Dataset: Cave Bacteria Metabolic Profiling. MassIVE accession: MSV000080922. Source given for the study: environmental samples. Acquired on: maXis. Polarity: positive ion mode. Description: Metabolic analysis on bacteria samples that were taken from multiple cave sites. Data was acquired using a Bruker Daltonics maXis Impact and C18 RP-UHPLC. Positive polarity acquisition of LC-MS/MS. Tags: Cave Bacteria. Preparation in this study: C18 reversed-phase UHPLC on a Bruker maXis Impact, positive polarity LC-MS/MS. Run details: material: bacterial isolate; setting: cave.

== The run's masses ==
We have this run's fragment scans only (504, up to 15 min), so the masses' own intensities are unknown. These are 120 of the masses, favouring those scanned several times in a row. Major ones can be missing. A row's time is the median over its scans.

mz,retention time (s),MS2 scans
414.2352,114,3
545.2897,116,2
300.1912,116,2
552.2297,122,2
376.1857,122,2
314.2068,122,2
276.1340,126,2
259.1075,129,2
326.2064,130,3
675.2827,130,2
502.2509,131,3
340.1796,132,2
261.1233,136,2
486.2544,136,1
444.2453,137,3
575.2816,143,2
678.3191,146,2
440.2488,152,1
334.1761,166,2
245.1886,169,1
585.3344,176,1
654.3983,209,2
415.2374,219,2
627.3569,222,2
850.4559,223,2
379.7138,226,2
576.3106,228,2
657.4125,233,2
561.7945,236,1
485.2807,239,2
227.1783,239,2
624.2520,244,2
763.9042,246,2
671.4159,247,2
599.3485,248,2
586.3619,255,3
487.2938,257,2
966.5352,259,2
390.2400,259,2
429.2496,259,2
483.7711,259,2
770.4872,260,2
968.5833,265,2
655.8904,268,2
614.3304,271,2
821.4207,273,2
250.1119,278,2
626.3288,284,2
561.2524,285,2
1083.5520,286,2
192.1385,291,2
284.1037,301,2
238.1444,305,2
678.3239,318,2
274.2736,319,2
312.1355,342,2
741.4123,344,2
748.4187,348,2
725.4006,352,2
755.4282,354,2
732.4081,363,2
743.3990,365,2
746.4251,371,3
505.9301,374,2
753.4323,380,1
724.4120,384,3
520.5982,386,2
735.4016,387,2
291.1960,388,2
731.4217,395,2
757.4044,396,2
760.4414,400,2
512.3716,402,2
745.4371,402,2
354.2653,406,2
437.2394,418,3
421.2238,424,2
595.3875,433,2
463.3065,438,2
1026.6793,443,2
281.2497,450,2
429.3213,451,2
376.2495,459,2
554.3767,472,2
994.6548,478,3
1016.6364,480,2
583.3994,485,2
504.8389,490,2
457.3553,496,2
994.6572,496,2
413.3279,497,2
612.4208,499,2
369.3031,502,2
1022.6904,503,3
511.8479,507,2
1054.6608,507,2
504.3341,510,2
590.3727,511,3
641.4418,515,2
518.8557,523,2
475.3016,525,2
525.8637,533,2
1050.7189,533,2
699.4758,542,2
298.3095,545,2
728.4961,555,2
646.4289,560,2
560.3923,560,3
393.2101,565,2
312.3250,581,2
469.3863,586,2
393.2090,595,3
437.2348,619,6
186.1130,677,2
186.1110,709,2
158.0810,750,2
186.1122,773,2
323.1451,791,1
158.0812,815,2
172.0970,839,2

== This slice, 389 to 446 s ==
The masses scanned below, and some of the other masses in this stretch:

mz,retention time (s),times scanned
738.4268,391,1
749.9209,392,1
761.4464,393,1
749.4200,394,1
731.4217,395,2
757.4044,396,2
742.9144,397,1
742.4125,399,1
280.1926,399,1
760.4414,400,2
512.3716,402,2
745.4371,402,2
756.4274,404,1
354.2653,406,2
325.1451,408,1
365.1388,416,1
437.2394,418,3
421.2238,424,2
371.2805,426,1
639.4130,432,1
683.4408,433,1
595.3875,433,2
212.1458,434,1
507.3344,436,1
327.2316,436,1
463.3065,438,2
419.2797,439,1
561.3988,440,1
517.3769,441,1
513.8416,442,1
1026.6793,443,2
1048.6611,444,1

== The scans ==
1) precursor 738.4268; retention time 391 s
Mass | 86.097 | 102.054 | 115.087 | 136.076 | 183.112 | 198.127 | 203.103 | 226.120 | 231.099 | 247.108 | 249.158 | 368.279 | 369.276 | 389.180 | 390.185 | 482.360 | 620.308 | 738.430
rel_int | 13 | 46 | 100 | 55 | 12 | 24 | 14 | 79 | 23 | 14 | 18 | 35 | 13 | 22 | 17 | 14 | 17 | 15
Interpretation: By mass alone: 115.087 C5H11N2O+, 102.054 C4H8NO2+, 86.097 C5H12N+.

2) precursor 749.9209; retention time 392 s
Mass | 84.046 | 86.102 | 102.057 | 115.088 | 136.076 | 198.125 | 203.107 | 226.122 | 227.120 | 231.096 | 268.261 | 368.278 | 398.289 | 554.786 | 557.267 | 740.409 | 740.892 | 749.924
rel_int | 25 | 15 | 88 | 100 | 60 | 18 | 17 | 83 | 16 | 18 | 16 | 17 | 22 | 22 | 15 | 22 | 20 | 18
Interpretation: By mass alone: 115.088 C5H11N2O+, 102.057 C4H8NO2+, 84.046 C4H6NO+. Commonly read as 84.046 (glutamate or glutamine fragment), though other structures fit.

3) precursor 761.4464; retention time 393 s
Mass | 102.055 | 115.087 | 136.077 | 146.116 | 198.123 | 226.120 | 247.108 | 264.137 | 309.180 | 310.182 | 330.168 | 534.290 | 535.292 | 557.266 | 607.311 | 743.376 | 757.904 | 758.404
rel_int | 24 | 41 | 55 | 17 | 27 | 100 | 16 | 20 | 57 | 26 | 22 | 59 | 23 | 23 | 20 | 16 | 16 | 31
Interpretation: By mass alone: 115.087 C5H11N2O+, 102.055 C4H8NO2+.

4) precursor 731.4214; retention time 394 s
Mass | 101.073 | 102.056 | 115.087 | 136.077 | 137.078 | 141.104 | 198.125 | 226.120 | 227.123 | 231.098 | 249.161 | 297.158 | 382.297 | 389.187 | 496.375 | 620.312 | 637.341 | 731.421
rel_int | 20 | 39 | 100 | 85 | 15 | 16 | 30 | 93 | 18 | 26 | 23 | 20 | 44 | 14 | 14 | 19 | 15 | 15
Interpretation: By mass alone: 141.104 C7H13N2O+, 115.087 C5H11N2O+, 102.056 C4H8NO2+.

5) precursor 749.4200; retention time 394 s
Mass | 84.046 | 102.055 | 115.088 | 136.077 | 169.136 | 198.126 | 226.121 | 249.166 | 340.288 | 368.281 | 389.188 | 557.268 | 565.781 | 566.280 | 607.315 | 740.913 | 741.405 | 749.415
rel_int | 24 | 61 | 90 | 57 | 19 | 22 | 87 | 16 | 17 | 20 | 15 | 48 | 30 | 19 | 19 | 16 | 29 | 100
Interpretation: By mass alone: 115.088 C5H11N2O+, 102.055 C4H8NO2+, 84.046 C4H6NO+. Commonly read as 84.046 (glutamate or glutamine fragment), though other structures fit.

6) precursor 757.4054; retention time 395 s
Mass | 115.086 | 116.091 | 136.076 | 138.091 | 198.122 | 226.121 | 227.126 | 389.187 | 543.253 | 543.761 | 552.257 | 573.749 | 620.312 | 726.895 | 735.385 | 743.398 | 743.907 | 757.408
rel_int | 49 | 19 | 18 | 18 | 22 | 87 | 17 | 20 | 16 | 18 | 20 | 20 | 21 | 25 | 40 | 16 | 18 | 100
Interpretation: By mass alone: 115.086 C5H11N2O+.

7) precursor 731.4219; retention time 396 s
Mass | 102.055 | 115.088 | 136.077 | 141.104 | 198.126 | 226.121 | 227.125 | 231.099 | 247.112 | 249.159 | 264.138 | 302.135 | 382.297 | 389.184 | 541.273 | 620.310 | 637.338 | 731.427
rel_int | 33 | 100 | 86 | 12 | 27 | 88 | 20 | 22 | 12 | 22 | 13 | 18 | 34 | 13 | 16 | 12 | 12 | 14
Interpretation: By mass alone: 115.088 C5H11N2O+, 102.055 C4H8NO2+.

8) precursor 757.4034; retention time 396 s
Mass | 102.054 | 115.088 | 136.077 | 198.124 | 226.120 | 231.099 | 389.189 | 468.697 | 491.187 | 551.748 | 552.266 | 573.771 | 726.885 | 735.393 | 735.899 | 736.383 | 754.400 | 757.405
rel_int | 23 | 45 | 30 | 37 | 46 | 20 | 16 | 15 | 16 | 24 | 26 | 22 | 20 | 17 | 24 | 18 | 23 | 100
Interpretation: By mass alone: 115.088 C5H11N2O+, 102.054 C4H8NO2+.

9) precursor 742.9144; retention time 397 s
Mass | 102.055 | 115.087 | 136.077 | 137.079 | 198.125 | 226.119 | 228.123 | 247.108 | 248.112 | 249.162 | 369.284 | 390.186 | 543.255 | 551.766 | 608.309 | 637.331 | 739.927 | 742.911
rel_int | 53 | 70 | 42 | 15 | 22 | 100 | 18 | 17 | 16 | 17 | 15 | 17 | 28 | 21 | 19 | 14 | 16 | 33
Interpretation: By mass alone: 115.087 C5H11N2O+, 102.055 C4H8NO2+.

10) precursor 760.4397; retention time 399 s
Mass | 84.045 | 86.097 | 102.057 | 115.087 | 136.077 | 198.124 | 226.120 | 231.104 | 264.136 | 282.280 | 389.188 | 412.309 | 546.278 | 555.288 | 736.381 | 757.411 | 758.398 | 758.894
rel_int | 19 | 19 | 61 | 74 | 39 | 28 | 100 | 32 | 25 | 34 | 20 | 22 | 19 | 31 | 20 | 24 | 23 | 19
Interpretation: By mass alone: 115.087 C5H11N2O+, 102.057 C4H8NO2+, 86.097 C5H12N+. Commonly read as 86.097 (leucine or isoleucine immonium), though other structures fit.

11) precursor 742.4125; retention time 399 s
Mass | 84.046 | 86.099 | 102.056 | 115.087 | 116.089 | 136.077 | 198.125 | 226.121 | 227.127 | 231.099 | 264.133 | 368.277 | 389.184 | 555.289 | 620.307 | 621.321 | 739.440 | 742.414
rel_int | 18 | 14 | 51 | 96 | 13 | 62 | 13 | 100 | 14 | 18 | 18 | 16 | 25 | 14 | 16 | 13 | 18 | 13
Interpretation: Ranked ion formulas (unconfirmed): C32H56N9O11+, score 0.08. By mass alone: 115.087 C5H11N2O+, 102.056 C4H8NO2+, 84.046 C4H6NO+. Commonly read as 84.046 (glutamate or glutamine fragment), though other structures fit.

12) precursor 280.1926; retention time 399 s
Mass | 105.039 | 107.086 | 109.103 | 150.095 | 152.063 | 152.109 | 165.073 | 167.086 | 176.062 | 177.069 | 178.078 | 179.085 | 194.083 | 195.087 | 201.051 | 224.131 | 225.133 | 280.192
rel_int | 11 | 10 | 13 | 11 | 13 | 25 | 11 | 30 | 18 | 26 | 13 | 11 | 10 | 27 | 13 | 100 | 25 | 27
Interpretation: Best ion formula, uncertain: C16H26NO3+.
Peaks: 280.192 precursor; 224.131 C12H18NO3+; 194.083 C10H12NO3+; 167.086 C13H11+; 152.109 C9H14NO+; 109.103 C8H13+; 107.086 C8H11+

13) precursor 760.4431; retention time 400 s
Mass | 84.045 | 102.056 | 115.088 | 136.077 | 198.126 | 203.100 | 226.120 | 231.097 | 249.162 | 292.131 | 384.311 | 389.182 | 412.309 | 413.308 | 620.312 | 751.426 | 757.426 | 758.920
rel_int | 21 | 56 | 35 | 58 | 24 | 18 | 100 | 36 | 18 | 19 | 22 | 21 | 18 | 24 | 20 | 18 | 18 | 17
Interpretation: By mass alone: 115.088 C5H11N2O+, 102.056 C4H8NO2+.

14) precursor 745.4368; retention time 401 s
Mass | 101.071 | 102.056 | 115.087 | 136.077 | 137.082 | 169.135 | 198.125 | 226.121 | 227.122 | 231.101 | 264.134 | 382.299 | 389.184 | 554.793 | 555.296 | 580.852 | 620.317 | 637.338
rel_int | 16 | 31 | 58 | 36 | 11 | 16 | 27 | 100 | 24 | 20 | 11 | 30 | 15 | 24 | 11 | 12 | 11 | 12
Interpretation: By mass alone: 115.087 C5H11N2O+, 102.056 C4H8NO2+, 101.071 C4H9N2O+.

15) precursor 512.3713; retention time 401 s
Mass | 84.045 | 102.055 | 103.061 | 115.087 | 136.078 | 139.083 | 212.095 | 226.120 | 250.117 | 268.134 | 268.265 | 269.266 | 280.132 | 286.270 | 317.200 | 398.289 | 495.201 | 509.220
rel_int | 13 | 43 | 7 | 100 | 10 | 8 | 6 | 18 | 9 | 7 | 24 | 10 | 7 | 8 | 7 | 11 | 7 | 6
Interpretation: By mass alone: 115.087 C5H11N2O+, 102.055 C4H8NO2+.

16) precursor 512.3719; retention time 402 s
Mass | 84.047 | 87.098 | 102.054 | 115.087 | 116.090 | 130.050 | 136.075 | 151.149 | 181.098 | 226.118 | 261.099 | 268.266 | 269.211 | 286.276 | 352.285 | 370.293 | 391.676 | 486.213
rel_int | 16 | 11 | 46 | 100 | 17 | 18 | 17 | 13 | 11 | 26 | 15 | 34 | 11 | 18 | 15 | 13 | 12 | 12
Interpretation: By mass alone: 151.149 C11H19+, 115.087 C5H11N2O+, 102.054 C4H8NO2+.

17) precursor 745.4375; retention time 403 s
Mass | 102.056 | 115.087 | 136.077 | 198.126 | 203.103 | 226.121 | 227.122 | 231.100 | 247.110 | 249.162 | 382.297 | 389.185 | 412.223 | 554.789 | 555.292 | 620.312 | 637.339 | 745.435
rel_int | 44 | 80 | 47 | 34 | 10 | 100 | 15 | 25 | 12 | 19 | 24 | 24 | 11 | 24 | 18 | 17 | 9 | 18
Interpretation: By mass alone: 115.087 C5H11N2O+, 102.056 C4H8NO2+.

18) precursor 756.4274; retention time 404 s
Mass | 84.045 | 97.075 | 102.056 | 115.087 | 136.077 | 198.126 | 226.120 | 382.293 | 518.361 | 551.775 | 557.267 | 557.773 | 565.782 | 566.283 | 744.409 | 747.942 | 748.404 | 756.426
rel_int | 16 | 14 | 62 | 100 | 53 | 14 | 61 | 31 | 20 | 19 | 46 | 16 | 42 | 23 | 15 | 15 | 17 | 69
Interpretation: Ranked ion formulas (unconfirmed): C33H58N9O11+, score 0.11. By mass alone: 115.087 C5H11N2O+, 102.056 C4H8NO2+.

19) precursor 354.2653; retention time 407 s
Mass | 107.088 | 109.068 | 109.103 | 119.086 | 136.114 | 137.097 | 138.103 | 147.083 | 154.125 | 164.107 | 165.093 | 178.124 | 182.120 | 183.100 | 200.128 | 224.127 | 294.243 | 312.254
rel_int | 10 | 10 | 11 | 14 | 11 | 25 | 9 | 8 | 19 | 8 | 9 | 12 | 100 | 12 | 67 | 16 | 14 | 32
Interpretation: The ion is C20H36NO4+.
Peaks: 312.254 C18H34NO3+; 294.243 C18H32NO2+; 224.127 C12H18NO3+; 200.128 C10H18NO3+; 183.100 C10H15O3+; 178.124 C11H16NO+; 165.093 C10H13O2+; 164.107 C10H14NO+; 137.097 C9H13O+; 119.086 C9H11+; 109.103 C8H13+

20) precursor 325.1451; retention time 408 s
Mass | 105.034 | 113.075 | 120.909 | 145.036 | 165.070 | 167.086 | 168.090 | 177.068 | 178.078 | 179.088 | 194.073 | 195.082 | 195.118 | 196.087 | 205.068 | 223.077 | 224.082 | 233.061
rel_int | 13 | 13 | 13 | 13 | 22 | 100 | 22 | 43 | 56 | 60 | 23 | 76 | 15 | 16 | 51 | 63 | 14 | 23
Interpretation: C20H21O4+; most likely C20H20O4 as [M+H]+. No structure assigned.

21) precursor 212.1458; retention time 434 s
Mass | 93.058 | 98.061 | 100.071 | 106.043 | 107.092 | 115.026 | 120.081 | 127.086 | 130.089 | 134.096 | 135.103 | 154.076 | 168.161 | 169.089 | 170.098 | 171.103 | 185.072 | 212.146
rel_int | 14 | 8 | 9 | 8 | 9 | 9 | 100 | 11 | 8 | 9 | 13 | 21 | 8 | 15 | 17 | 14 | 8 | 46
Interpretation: C15H18N+; most likely C15H17N as [M+H]+. No structure assigned. This scan alone may not settle the call.
Peaks: 170.098 C12H12N+; 134.096 C9H12N+; 120.081 C8H10N+

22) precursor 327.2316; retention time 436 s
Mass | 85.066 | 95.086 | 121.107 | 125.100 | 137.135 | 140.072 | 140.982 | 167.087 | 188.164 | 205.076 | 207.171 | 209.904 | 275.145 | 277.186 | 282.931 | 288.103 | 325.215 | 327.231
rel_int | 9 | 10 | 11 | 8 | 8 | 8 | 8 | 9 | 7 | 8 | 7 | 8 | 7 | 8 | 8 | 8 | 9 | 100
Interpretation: Best ion formula, uncertain: C22H31O2+. This scan alone may not settle the call.

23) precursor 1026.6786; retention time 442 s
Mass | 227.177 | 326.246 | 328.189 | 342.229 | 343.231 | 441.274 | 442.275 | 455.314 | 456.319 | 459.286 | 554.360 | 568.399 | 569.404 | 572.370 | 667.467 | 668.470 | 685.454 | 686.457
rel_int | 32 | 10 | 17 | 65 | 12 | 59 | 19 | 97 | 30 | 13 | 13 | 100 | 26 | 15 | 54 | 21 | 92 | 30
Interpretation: [M+H]+ of C51H91N7O14; a weak lead is CC(C)CCCCCCCC(O)CC(=O)NC(CCC(=O)O)C(=O)NC(CC(C)C)C(=O)NC(CC(C)C)C(=O)NC(C(=O)NC(CC(=O)O)C(=O)NC(CC(C)C)C(=O)NC(CC(C)C)C(=O)O)C(C)C or something close to it. Likely class: Carboxylic acids and derivatives.
Possible structures for C51H91N7O14 [M+H]+ (probability): CC(C)CCCCCCCC(O)CC(=O)NC(CCC(=O)O)C(=O)NC(CC(C)C)C(=O)NC(CC(C)C)C(=O)NC(C(=O)NC(CC(=O)O)C(=O)NC(CC(C)C)C(=O)NC(CC(C)C)C(=O)O)C(C)C (0.31); other (0.69)

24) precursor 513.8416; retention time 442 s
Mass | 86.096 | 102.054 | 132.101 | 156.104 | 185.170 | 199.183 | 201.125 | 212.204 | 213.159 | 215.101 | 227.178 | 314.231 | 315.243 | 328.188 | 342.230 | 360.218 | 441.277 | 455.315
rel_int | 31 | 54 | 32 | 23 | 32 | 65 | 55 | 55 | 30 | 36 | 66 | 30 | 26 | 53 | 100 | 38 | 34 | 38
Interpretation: By mass alone: 102.054 C4H8NO2+, 86.096 C5H12N+. Commonly read as 86.096 (leucine or isoleucine immonium), though other structures fit.

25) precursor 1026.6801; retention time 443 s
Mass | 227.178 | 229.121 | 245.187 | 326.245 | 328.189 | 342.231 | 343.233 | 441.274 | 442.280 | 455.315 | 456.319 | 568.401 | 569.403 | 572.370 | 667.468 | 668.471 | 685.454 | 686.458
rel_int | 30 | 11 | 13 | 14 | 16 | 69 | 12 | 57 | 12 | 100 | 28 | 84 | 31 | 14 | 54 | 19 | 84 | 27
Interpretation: [M+H]+ of C51H91N7O14; a weak lead is CC(C)CCCCCCCC(O)CC(=O)NC(CCC(=O)O)C(=O)NC(CC(C)C)C(=O)NC(CC(C)C)C(=O)NC(C(=O)NC(CC(=O)O)C(=O)NC(CC(C)C)C(=O)NC(CC(C)C)C(=O)O)C(C)C or something close to it. Likely class: Carboxylic acids and derivatives.
Possible structures for C51H91N7O14 [M+H]+ (probability): CC(C)CCCCCCCC(O)CC(=O)NC(CCC(=O)O)C(=O)NC(CC(C)C)C(=O)NC(CC(C)C)C(=O)NC(C(=O)NC(CC(=O)O)C(=O)NC(CC(C)C)C(=O)NC(CC(C)C)C(=O)O)C(C)C (0.31); other (0.69)

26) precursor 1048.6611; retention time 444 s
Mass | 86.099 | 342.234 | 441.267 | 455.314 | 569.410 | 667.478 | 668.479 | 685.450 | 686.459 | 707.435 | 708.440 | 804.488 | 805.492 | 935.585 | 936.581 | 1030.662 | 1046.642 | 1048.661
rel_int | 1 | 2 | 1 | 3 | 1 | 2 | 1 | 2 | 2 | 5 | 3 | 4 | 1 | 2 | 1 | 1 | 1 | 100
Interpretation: Appears at about the same time as scan 23, and the two masses fit one molecule, C51H91N7O14, as [M+H]+ there and [M+Na]+ here. That would make the ion C51H91N7NaO14+.

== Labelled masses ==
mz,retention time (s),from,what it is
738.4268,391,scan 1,unassigned
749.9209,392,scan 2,unassigned
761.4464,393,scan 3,unassigned
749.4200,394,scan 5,unassigned
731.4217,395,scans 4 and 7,unassigned
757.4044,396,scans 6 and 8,unassigned
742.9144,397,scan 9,unassigned
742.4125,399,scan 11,unassigned
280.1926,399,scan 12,tentatively C16H26NO3+
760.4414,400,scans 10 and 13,unassigned
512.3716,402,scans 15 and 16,unassigned
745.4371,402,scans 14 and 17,unassigned
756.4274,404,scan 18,unassigned
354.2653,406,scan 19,C20H36NO4+
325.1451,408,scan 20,probably C20H20O4 [M+H]+
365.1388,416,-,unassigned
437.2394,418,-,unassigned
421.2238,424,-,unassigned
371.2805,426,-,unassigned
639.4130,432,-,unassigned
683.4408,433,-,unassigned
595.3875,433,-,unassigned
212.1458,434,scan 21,probably C15H17N [M+H]+
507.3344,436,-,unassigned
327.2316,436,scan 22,tentatively C22H31O2+
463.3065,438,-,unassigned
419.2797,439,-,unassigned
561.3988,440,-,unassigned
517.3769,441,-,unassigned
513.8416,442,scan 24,unassigned
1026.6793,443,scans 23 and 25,"tentatively CC(C)CCCCCCCC(O)CC(=O)NC(CCC(=O)O)C(=O)NC(CC(C)C)C(=O)NC(CC(C)C)C(=O)NC(C(=O)NC(CC(=O)O)C(=O)NC(CC(C)C)C(=O)NC(CC(C)C)C(=O)O)C(C)C or an isomer, C51H91N7O14 [M+H]+"
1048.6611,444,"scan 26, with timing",probably [M+Na]+ of the molecule that gives 1026.6793 (C51H91N7O14)

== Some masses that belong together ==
- At 443 s, 2 masses probably come from one molecule, tentatively CC(C)CCCCCCCC(O)CC(=O)NC(CCC(=O)O)C(=O)NC(CC(C)C)C(=O)NC(CC(C)C)C(=O)NC(C(=O)NC(CC(=O)O)C(=O)NC(CC(C)C)C(=O)NC(CC(C)C)C(=O)O)C(C)C or an isomer (C51H91N7O14): 1026.6793 [M+H]+ and 1048.6611 [M+Na]+.